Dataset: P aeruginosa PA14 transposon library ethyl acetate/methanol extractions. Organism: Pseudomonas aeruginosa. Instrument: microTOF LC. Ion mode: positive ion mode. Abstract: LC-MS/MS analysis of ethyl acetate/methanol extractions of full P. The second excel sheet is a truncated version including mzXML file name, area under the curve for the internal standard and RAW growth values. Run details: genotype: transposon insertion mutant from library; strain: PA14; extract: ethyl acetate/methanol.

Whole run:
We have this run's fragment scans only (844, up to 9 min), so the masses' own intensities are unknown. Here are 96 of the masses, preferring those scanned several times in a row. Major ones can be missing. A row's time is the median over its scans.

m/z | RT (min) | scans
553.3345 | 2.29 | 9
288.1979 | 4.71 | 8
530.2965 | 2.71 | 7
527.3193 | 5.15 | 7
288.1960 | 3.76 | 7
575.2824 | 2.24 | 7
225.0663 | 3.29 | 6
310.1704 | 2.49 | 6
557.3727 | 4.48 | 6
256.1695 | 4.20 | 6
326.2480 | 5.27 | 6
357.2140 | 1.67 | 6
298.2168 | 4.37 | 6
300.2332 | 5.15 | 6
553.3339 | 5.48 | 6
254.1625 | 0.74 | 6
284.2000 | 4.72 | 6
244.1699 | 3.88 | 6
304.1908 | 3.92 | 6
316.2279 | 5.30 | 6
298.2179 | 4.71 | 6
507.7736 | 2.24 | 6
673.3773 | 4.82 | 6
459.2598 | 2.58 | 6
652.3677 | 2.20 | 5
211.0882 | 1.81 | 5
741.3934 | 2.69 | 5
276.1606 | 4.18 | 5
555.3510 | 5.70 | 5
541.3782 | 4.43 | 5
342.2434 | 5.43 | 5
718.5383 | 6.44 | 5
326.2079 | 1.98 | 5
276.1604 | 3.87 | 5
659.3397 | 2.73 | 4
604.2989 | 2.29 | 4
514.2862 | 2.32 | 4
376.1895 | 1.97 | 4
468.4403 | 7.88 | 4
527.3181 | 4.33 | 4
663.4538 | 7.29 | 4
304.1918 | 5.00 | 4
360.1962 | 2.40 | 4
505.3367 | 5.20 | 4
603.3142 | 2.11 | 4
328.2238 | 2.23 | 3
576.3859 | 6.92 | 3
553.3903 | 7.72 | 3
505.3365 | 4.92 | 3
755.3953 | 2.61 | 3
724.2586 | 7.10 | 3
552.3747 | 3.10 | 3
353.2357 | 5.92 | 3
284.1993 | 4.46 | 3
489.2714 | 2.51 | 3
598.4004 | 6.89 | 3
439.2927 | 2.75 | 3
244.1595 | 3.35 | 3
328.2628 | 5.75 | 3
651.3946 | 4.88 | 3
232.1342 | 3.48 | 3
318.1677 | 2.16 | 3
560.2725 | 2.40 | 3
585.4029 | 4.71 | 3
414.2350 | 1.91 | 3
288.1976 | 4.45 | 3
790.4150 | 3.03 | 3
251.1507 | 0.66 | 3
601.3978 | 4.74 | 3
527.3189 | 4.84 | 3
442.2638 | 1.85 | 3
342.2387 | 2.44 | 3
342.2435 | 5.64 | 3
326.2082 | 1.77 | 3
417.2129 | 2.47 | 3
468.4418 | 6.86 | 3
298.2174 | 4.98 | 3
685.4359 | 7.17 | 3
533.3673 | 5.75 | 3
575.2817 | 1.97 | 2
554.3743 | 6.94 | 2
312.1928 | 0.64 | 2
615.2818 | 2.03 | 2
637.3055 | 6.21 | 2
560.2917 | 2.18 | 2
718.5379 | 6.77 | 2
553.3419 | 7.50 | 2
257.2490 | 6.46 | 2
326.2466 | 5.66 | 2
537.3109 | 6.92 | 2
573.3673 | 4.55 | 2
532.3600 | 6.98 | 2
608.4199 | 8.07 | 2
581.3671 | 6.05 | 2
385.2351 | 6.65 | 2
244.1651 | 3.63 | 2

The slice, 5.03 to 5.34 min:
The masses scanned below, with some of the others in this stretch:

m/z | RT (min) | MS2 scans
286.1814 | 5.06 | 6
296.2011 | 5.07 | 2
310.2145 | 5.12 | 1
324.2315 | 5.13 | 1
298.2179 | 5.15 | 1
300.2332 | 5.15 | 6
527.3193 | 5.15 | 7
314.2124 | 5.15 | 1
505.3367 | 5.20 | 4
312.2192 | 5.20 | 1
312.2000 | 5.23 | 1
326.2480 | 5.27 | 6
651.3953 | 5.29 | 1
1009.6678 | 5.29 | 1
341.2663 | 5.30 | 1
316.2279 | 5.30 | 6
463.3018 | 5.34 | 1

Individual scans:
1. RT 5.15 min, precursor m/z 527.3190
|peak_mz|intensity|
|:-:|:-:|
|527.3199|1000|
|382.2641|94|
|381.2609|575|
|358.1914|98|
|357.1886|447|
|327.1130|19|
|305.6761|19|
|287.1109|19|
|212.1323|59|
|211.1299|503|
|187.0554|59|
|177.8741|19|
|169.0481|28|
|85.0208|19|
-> [M+Na]+ of C26H48O9; probably Rha-C10-C10, CCCCCCCC(CC(=O)O)OC(=O)CC(CCCCCCC)OC1OC(C)C(O)C(O)C1O or a near isomer. Likely class: Fatty Acyls.
Peak formulas, by exact mass: 211.1299: C10H20NaO3+; 381.2609: C20H38NaO5+; 527.3199: C26H48NaO9+ precursor

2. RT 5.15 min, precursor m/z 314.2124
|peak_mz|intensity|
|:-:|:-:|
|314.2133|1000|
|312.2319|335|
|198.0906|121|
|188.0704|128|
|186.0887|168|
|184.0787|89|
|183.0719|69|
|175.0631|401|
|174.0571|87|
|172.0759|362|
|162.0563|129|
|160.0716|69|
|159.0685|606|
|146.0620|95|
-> C20H28NO2+; most likely C20H27NO2 as [M+H]+. No structure assigned.
Peak formulas, by exact mass: 162.0563: C9H8NO2+; 172.0759: C11H10NO+; 188.0704: C11H10NO2+; 198.0906: C13H12NO+; 314.2133: C20H28NO2+ precursor
Chance of each structure for C20H27NO2 [M+H]+: 1-hydroxy-2-[(Z)-undec-4-enyl]quinolin-4-one, CCCCCCC=CCCCc1cc(=O)c2ccccc2n1O: 7%; 1-methoxy-3-methyl-2-[(E)-non-2-enyl]quinolin-4-one, CCCCCCC=CCc1c(C)c(=O)c2ccccc2n1OC: 5%; not listed: 88%

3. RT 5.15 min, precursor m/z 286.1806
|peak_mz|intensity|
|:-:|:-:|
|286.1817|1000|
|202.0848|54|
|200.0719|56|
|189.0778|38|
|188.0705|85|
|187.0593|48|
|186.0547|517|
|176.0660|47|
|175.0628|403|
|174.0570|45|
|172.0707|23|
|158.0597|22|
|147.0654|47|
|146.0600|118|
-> Reads as calcium adduct ion (CaC15H29NNa+).

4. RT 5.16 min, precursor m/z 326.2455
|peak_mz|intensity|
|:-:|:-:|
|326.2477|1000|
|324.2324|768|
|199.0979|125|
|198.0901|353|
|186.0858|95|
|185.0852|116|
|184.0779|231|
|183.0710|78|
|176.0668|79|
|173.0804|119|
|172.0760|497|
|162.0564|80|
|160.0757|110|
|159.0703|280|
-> C22H32NO+; most likely C22H31NO as [M+H]+. No structure assigned.

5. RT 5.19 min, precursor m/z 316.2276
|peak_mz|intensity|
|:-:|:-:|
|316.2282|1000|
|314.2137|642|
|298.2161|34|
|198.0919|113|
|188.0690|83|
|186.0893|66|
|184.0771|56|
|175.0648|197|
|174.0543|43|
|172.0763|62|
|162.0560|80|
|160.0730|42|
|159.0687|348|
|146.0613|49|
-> C20H30NO2+; most likely C20H29NO2 as [M+H]+. No structure assigned. Likely class: Quinolines and derivatives.
Peak formulas, by exact mass: 146.0613: C9H8NO+; 162.0560: C9H8NO2+; 172.0763: C11H10NO+; 174.0543: C10H8NO2+; 186.0893: C12H12NO+; 188.0690: C11H10NO2+; 298.2161: C20H28NO+ (H2O lost); 316.2282: C20H30NO2+ precursor
Chance of each structure for C20H29NO2 [M+H]+: 1-hydroxy-2-undecylquinolin-4-one, CCCCCCCCCCCc1cc(=O)c2ccccc2n1O: 50%; 3-hydroxy-2-undecyl-1H-quinolin-4-one, CCCCCCCCCCCc1[nH]c2ccccc2c(=O)c1O: 7%; 2-decyl-1-hydroxy-3-methylquinolin-4-one, CCCCCCCCCCc1c(C)c(=O)c2ccccc2n1O: 4%; not listed: 39%

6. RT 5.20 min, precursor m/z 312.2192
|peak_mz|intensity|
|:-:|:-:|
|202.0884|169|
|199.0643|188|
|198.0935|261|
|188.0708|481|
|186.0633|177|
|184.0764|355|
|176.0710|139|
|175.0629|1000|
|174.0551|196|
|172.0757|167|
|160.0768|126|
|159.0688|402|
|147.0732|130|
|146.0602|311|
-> Reads as calcium adduct ion (CaC16H34NO2+).

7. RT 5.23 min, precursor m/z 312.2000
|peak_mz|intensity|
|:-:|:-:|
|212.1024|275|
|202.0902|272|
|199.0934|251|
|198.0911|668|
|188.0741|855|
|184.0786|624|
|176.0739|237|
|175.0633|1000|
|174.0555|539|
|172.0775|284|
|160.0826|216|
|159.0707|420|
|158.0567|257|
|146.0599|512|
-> Ion formula probably C20H26NO2+. This scan alone may not settle the call. Some main peaks are unassigned, so the spectrum may be mixed.

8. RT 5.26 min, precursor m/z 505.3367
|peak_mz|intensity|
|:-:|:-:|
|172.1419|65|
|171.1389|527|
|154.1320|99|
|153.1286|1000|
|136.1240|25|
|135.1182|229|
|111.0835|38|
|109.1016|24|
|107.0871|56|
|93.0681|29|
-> Comes out with scan 1, and the two masses fit one molecule, C26H48O9, as [M+Na]+ there and [M+H]+ here. [M+H]+ of C26H48O9; probably Rha-C10-C10, CCCCCCCC(CC(=O)O)OC(=O)CC(CCCCCCC)OC1OC(C)C(O)C(O)C1O or a near isomer. Likely class: Fatty Acyls.
Peak formulas, by exact mass: 107.0871: C8H11+; 135.1182: C10H15+; 153.1286: C10H17O+; 171.1389: C10H19O2+

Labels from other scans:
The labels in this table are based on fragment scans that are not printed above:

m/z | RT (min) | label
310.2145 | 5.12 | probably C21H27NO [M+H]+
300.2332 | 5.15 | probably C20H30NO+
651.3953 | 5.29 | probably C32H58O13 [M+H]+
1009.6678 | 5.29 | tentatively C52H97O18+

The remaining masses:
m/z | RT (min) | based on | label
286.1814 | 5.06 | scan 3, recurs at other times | probably a calcium adduct ion (perhaps background, or a peak's tail)
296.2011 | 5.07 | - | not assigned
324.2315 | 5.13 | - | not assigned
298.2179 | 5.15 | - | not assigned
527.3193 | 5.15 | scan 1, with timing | probably [M+Na]+ of the molecule that gives 505.3367 (likely Rha-C10-C10 or an isomer)
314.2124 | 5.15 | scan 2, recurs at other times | probably C20H27NO2 [M+H]+ (perhaps background, or a peak's tail)
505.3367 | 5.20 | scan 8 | likely Rha-C10-C10 or an isomer, C26H48O9 [M+H]+
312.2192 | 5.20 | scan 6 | probably a calcium adduct ion
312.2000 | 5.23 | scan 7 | tentatively C20H26NO2+ (the spectrum may be mixed)
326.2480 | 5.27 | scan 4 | probably C22H31NO [M+H]+
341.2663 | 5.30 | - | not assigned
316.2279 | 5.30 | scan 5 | probably C20H29NO2 [M+H]+
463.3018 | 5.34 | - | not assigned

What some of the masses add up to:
- At 5.20 min, 2 masses probably come from one molecule, likely Rha-C10-C10 or an isomer (C26H48O9): 505.3367 [M+H]+ and 527.3193 [M+Na]+.